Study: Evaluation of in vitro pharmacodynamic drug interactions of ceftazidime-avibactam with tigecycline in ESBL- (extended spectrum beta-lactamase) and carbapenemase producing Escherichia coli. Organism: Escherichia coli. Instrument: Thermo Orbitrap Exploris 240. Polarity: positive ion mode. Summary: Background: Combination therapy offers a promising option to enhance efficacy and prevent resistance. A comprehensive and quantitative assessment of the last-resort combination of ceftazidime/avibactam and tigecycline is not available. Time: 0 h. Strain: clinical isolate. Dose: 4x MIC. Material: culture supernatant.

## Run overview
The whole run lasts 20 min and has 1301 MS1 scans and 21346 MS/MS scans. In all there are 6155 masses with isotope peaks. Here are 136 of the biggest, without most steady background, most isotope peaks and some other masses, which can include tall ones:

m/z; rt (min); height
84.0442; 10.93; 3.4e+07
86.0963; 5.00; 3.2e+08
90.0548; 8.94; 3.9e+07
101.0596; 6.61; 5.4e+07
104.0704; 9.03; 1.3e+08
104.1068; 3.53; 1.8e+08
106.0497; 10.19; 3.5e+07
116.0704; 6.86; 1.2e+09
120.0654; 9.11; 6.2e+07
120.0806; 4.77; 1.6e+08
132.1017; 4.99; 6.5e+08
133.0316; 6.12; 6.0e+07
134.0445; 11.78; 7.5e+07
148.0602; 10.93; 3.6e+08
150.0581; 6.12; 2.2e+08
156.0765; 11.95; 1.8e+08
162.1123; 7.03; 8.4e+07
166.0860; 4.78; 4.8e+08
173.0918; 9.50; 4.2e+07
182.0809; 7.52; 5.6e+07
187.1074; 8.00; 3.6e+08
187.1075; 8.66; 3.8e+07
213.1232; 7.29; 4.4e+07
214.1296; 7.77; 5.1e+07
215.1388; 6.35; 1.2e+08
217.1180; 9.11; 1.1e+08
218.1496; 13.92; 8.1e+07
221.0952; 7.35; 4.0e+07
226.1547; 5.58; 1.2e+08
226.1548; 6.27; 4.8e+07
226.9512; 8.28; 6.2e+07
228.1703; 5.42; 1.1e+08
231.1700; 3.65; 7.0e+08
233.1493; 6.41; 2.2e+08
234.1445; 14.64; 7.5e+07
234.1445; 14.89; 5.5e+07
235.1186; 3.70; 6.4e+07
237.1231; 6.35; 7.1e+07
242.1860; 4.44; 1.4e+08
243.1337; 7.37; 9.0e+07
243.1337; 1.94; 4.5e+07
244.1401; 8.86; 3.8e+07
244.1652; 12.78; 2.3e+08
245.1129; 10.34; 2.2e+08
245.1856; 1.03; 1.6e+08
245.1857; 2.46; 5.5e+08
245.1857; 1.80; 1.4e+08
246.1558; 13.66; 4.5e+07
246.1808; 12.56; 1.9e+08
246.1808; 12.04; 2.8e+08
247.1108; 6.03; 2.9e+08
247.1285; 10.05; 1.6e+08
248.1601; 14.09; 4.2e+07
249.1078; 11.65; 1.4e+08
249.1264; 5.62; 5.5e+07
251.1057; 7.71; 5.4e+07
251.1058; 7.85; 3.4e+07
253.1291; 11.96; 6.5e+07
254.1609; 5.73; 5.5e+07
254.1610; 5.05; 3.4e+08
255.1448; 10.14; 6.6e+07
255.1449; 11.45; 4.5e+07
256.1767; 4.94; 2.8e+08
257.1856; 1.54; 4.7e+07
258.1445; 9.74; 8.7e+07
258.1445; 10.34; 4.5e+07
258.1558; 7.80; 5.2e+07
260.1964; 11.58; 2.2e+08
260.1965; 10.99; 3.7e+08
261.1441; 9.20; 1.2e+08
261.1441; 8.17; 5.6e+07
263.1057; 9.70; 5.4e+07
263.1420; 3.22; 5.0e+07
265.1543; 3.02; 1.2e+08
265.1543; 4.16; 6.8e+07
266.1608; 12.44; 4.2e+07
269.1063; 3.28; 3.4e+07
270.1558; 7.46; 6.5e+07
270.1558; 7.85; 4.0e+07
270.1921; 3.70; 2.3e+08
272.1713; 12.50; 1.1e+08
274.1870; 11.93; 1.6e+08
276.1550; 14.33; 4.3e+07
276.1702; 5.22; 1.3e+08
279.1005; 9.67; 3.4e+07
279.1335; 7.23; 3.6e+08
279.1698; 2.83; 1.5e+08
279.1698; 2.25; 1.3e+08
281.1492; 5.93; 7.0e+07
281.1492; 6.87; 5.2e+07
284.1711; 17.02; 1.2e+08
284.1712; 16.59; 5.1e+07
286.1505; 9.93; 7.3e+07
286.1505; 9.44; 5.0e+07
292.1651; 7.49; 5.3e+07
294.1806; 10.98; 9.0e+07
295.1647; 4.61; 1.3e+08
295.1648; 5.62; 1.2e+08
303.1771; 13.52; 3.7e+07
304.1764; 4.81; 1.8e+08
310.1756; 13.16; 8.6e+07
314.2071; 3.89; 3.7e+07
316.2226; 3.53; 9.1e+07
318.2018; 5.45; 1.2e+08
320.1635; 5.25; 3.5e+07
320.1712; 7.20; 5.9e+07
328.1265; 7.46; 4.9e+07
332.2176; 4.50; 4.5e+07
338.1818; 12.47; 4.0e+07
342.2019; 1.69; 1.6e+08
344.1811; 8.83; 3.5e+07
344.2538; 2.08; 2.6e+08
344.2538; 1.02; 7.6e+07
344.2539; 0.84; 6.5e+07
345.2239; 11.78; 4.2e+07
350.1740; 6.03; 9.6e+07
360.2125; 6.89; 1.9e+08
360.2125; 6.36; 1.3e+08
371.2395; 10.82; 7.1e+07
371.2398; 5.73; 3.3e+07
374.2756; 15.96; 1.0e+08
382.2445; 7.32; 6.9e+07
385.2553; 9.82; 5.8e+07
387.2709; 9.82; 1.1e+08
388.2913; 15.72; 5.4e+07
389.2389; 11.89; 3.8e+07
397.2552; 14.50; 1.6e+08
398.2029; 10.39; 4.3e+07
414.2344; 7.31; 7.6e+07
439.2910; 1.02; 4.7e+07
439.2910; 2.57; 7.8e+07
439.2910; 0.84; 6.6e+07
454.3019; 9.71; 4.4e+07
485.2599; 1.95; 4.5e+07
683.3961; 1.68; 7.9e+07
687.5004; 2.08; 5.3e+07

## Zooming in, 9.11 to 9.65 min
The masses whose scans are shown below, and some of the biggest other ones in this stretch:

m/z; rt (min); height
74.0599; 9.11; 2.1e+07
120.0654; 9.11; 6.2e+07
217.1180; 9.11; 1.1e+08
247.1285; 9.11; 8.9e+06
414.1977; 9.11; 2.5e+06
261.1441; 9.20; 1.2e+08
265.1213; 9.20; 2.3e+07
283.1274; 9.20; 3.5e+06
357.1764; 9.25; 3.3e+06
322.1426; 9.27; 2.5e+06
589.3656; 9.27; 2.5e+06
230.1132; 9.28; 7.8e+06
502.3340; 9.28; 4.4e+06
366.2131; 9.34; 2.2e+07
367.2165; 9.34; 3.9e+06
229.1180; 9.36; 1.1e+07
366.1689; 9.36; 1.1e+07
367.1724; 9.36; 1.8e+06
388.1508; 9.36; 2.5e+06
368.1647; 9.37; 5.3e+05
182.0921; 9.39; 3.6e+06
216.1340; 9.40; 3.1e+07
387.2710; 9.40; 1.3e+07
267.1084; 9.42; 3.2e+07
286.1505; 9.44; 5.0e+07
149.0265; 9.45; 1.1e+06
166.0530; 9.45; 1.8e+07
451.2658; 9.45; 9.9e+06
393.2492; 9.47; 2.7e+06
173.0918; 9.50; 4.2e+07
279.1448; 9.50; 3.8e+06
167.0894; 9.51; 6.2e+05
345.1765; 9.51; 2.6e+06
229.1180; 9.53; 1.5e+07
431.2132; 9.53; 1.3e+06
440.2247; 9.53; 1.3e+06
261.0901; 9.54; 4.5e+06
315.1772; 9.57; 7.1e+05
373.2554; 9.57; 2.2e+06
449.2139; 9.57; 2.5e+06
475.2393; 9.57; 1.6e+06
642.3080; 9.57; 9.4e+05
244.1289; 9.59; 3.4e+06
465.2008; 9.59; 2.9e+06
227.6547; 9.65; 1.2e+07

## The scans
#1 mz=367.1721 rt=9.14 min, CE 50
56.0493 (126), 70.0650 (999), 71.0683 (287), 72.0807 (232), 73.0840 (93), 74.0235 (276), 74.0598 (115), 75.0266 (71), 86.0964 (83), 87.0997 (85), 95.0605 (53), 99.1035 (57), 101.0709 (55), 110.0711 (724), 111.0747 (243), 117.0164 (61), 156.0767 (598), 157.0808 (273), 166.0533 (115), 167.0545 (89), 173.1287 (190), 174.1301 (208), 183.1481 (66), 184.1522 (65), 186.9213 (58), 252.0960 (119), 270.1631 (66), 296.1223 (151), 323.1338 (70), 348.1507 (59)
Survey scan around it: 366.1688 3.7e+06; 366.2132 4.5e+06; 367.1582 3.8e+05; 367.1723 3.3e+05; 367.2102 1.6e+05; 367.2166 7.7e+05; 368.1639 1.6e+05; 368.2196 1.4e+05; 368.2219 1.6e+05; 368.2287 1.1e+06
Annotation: C14H28N3O6S+; most likely C14H27N3O6S as [M+H]+. No structure assigned. Likely class: Polypeptides. What was isolated is the M+1 isotope of that ion. The spectrum may be mixed.

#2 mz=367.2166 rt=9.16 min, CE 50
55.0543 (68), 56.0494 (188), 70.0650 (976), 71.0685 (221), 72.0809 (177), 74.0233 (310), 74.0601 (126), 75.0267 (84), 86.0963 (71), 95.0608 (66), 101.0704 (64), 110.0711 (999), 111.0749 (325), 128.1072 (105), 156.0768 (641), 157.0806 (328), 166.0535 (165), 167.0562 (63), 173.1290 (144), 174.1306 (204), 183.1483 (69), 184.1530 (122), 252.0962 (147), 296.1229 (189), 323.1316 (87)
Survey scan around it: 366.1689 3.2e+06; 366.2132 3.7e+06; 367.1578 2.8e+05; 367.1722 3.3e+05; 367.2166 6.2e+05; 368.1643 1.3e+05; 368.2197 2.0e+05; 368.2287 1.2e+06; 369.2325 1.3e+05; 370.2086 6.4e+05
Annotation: Tentatively CCC(C)C(NC(=O)C1CCCN1)C(=O)NC(Cc1cnc[nH]1)C(=O)O or a related isomer (C17H27N5O4, [M+H]+). What was isolated is the M+1 isotope of that ion.

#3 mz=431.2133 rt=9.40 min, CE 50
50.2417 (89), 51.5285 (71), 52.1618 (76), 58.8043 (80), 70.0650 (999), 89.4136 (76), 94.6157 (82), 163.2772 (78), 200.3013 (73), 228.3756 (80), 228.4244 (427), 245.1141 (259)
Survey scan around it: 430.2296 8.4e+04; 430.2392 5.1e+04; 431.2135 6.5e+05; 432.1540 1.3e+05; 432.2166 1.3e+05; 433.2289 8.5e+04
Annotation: C18H31N4O8+; most likely C18H30N4O8 as [M+H]+. No structure assigned.
Ranked candidates for C18H30N4O8 [M+H]+:
  CC(C)C(NC(=O)C(N)CO)C(=O)N1CCCC1C(=O)NC(CCC(=O)O)C(=O)O (in silico): 0.15
  something else: 0.85
Annotated peaks:
  70.0650 C4H8N+

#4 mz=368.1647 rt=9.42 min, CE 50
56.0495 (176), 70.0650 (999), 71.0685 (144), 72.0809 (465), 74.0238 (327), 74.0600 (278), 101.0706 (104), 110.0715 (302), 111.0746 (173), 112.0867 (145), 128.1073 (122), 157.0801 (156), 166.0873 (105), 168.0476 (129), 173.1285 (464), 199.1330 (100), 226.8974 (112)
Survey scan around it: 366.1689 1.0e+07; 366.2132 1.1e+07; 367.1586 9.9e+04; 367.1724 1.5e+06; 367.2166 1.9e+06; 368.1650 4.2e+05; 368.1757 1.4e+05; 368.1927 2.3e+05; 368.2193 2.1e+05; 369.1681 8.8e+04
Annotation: C14H28N3O6S+; most likely C14H27N3O6S as [M+H]+. No structure assigned. What was isolated is the M+2 isotope of that ion. The spectrum may be mixed.

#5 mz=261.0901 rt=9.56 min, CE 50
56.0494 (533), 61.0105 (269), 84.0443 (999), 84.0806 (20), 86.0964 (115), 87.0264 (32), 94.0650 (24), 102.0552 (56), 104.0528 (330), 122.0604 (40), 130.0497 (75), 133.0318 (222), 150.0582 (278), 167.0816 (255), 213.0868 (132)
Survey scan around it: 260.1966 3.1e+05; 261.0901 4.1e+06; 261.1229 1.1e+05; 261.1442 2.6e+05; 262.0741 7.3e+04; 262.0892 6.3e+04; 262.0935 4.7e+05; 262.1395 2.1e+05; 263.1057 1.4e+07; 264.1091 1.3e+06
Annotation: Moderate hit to PyroGlu-Met, C(CCSC)(NC(=O)C1CCC(=O)N1)C(=O)O; C10H16N2O4S as [M+H]+. The formula is firmer than the structure. Compound class: Carboxylic acids and derivatives.
Annotated peaks:
  213.0868 C9H13N2O4+ (CH4S lost)
  167.0816 C8H11N2O2+ (C2H6O2S lost)
  150.0582 C5H12NO2S+
  133.0318 C5H9O2S+
  130.0497 C5H8NO3+
  122.0604 C7H8NO+
  104.0528 C4H10NS+
  102.0552 C4H8NO2+
  94.0650 C6H8N+
  86.0964 C5H12N+
  84.0806 C5H10N+
  84.0443 C4H6NO+

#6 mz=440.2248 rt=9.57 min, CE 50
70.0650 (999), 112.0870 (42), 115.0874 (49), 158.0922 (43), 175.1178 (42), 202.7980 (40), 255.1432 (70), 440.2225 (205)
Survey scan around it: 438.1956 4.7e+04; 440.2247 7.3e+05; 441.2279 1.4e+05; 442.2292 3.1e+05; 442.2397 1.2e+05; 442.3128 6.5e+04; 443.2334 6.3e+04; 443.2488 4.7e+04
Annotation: C18H30N7O6+; most likely C18H29N7O6 as [M+H]+. No structure assigned. Likely class: Polypeptides.
Ranked candidates for C18H29N7O6 [M+H]+:
  N=C(N)NCCCC(NC(=O)C1CCCN1C(=O)CNC(=O)C1CCC(=O)N1)C(=O)O (in silico): 0.16
  something else: 0.84
Annotated peaks:
  440.2225 C18H30N7O6+ precursor
  158.0922 C6H12N3O2+
  115.0874 C5H11N2O+
  112.0870 C5H10N3+
  70.0650 C4H8N+

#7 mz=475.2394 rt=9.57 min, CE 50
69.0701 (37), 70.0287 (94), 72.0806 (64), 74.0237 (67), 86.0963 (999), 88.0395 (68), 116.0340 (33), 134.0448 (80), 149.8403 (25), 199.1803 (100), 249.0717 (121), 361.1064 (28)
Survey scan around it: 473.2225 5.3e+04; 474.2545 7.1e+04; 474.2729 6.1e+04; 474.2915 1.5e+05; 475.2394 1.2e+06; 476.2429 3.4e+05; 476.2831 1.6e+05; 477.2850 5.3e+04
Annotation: Ion formula C20H35N4O9+; adduct and structure open. Likely class: Polypeptides.
Annotated peaks:
  249.0717 C8H13N2O7+
  199.1803 C11H23N2O+
  134.0448 C4H8NO4+
  88.0395 C3H6NO2+
  86.0963 C5H12N+
  74.0237 C2H4NO2+
  72.0806 C4H10N+
  70.0287 C3H4NO+

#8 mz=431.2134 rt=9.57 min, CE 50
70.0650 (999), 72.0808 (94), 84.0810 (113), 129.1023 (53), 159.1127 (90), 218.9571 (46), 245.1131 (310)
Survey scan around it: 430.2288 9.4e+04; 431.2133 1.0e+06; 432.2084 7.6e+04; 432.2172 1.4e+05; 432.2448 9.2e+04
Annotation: C18H31N4O8+; most likely C18H30N4O8 as [M+H]+. No structure assigned.
Ranked candidates for C18H30N4O8 [M+H]+:
  CC(C)C(NC(=O)C(N)CO)C(=O)N1CCCC1C(=O)NC(CCC(=O)O)C(=O)O (in silico): 0.15
  something else: 0.85
Annotated peaks:
  245.1131 C10H17N2O5+
  159.1127 C7H15N2O2+
  129.1023 C6H13N2O+
  84.0810 C5H10N+
  72.0808 C4H10N+
  70.0650 C4H8N+

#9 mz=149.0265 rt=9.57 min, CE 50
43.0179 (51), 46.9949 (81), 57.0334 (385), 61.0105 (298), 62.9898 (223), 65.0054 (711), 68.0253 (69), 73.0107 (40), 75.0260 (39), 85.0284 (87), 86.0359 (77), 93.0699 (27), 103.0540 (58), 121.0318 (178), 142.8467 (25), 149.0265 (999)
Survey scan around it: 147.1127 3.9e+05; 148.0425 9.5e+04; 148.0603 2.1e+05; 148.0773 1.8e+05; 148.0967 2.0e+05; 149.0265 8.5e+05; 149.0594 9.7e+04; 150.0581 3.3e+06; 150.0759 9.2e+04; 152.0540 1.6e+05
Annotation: Ion formula C5H9O3S+; adduct and structure open.
Annotated peaks:
  149.0265 C5H9O3S+ precursor
  121.0318 C4H9O2S+ (CO lost)
  85.0284 C4H5O2+ (CH4OS lost)
  75.0260 C3H7S+ (C2H2O3 lost)
  73.0107 C3H5S+ (C2H4O3 lost)
  65.0054 CH5OS+ (C4H4O2 lost)
  62.9898 CH3OS+ (C4H6O2 lost)
  61.0105 C2H5S+ (C3H4O3 lost)
  57.0334 C3H5O+ (C2H4O2S lost)
  46.9949 CH3S+
  43.0179 C2H3O+

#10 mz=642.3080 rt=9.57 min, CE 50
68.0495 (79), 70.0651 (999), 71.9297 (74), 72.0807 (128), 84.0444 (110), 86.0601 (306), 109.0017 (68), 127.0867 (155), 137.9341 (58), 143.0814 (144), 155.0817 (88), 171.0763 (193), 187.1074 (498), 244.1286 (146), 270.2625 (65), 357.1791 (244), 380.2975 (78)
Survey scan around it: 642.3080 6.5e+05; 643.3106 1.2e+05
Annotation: C27H44N7O11+; most likely C27H43N7O11 as [M+H]+. No structure assigned.
Annotated peaks:
  380.2975 C15H38N7O4+
  357.1791 C18H23N5O3+•
  244.1286 C10H18N3O4+
  187.1074 C8H15N2O3+
  171.0763 C7H11N2O3+
  155.0817 C7H11N2O2+
  143.0814 C6H11N2O2+
  127.0867 C6H11N2O+
  86.0601 C4H8NO+
  84.0444 C4H6NO+
  72.0807 C4H10N+
  70.0651 C4H8N+
  68.0495 C4H6N+

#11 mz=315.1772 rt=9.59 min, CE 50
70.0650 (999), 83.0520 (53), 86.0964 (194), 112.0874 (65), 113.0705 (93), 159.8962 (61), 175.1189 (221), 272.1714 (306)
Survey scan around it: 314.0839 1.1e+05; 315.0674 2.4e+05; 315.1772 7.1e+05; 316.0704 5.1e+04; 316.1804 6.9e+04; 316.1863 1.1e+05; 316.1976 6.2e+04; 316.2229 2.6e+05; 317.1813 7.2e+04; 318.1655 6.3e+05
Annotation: C12H23N6O4+; most likely C12H22N6O4 as [M+H]+. No structure assigned. Likely class: Polypeptides.
Annotated peaks:
  272.1714 C11H22N5O3+ (HNCO lost)
  175.1189 C6H15N4O2+
  113.0705 C5H9N2O+
  112.0874 C5H10N3+
  86.0964 C5H12N+
  70.0650 C4H8N+

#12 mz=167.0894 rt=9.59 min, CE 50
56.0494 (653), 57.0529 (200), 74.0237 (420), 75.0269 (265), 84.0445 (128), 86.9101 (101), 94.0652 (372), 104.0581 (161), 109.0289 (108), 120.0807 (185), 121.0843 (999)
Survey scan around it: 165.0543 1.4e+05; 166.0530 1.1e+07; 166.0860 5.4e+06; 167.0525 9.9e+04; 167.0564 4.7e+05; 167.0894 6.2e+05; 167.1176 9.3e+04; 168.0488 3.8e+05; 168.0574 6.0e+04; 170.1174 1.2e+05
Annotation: Ion formula C9H12NO2+; adduct and structure open. Likely class: Carboxylic acids and derivatives. What was isolated is the M+1 isotope of that ion. The spectrum may be mixed.

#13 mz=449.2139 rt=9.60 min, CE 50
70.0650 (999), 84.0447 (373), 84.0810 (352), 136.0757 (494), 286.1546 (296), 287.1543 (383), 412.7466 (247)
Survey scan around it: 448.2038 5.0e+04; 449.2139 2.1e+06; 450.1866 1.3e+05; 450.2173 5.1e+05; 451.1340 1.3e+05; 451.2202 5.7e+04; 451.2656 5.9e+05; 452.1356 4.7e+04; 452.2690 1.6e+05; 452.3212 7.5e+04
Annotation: Ion formula probably C20H29N6O6+.
Annotated peaks:
  286.1546 C16H20N3O2+
  136.0757 C8H10NO+
  84.0810 C5H10N+
  84.0447 C4H6NO+
  70.0650 C4H8N+

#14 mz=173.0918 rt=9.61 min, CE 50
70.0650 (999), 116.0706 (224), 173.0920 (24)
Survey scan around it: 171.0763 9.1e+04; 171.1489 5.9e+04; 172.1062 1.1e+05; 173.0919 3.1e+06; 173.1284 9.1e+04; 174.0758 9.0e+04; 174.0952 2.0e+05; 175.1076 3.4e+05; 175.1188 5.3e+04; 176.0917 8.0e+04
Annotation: [M+H]+ of C7H12N2O3: Glycyl-L-proline, NCC(=O)N1CCCC1C(=O)O, or an isomer much like it. Likely class: Carboxylic acids and derivatives.
Annotated peaks:
  173.0920 C7H13N2O3+ precursor
  116.0706 C5H10NO2+ (C2H3NO lost)
  70.0650 C4H8N+

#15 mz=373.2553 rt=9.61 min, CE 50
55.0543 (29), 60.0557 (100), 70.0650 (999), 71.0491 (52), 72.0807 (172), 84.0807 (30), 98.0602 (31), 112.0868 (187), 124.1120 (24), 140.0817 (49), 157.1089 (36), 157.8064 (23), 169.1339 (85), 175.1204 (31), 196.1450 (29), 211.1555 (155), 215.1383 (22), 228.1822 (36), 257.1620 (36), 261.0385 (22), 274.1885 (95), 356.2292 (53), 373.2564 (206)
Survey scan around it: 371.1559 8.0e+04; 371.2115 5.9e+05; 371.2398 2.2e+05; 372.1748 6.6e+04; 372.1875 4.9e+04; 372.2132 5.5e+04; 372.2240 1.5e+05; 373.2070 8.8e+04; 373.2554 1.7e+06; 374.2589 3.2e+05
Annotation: Tentatively Arg-Val-Val, CC(C)C(NC(=O)C(NC(=O)C(N)CCCN=C(N)N)C(C)C)C(=O)O or a related isomer (C16H32N6O4, [M+H]+).
Annotated peaks:
  373.2564 C16H33N6O4+ precursor
  356.2292 C16H30N5O4+ (NH3 lost)
  211.1555 C10H19N4O+
  169.1339 C9H17N2O+
  140.0817 C6H10N3O+
  112.0868 C5H10N3+
  72.0807 C4H10N+
  71.0491 C4H7O+
  70.0650 C4H8N+

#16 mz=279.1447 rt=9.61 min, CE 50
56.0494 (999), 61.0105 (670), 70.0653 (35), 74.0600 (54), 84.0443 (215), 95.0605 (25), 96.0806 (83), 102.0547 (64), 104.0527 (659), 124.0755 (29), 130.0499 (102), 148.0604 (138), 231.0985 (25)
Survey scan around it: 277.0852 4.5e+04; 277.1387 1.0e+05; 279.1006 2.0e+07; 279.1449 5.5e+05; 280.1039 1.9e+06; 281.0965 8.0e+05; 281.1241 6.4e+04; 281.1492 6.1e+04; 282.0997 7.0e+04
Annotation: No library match. No formula scored well. Small ions: 130.0499 C5H8NO3+, 102.0547 C4H8NO2+, 96.0806 C6H10N+, 84.0443 C4H6NO+, 74.0600 C3H8NO+, 56.0494 C3H6N+. The spectrum may be mixed.

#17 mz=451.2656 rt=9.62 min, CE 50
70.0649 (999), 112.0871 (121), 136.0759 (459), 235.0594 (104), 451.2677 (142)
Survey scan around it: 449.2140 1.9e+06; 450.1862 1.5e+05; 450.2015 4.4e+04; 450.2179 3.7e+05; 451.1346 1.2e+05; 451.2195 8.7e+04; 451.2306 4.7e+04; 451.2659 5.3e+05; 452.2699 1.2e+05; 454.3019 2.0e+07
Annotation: Tentatively Arg-Tyr-Ile, CCC(C)C(NC(=O)C(Cc1ccc(O)cc1)NC(=O)C(N)CCCN=C(N)N)C(=O)O or a related isomer (C21H34N6O5, [M+H]+). Likely class: Polypeptides. This scan alone may not settle the call.
Annotated peaks:
  451.2677 C21H35N6O5+ precursor
  235.0594 C12H11O5+
  136.0759 C8H10NO+
  112.0871 C5H10N3+
  70.0649 C4H8N+

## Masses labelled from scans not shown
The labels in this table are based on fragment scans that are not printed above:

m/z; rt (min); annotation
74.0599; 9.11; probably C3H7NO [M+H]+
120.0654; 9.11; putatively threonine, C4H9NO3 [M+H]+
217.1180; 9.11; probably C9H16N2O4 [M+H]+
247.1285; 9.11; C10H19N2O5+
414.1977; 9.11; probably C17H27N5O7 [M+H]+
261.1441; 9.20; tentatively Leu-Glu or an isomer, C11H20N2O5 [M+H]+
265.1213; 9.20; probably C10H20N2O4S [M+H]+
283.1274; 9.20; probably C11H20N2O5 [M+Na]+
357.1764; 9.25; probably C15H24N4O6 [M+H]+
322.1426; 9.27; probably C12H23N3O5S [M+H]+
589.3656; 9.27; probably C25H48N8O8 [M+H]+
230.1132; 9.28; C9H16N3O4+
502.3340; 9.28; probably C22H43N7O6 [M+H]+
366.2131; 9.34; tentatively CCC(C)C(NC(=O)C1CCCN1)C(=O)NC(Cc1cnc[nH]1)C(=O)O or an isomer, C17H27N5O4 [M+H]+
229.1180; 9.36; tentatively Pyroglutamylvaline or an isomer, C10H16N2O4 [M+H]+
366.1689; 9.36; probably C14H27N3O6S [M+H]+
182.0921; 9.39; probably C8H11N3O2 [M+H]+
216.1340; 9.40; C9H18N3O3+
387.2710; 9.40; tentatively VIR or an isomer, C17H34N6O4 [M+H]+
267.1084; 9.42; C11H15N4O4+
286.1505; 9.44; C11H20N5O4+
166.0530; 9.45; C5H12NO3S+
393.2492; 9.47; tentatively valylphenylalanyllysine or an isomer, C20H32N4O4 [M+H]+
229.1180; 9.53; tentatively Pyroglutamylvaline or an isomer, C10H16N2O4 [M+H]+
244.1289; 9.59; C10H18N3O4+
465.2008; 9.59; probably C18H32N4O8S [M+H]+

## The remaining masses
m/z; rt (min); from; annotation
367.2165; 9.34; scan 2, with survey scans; probably an isotope peak of 366.2131
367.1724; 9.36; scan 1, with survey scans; probably an isotope peak of 366.1689
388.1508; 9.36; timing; probably [M+Na]+ of the molecule that gives 366.1689 (C14H27N3O6S)
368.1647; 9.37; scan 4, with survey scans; probably an isotope peak of 366.1689
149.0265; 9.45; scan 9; C5H9O3S+
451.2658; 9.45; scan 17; tentatively Arg-Tyr-Ile or an isomer, C21H34N6O5 [M+H]+
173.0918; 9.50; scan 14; Glycyl-L-proline or an isomer, C7H12N2O3 [M+H]+
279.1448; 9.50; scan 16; not assigned
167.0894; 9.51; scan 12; perhaps an isotope peak of C9H12NO2+
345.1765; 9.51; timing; probably [2M+H]+ of the molecule that gives 173.0918 (Glycyl-L-proline or an isomer)
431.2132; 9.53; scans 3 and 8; probably C18H30N4O8 [M+H]+
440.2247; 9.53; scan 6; probably C18H29N7O6 [M+H]+
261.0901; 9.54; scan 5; tentatively PyroGlu-Met or an isomer, C10H16N2O4S [M+H]+
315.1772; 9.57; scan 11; probably C12H22N6O4 [M+H]+
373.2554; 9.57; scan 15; tentatively Arg-Val-Val or an isomer, C16H32N6O4 [M+H]+
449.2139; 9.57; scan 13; tentatively C20H29N6O6+
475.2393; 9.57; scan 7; C20H35N4O9+
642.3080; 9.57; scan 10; probably C27H43N7O11 [M+H]+
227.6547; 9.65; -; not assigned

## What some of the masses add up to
- At 9.36 min, 2 masses probably come from one molecule, C14H27N3O6S: 366.1689 [M+H]+ and 388.1508 [M+Na]+.
- At 9.50 min, 2 masses probably come from one molecule, Glycyl-L-proline or an isomer (C7H12N2O3): 173.0918 [M+H]+ and 345.1765 [2M+H]+.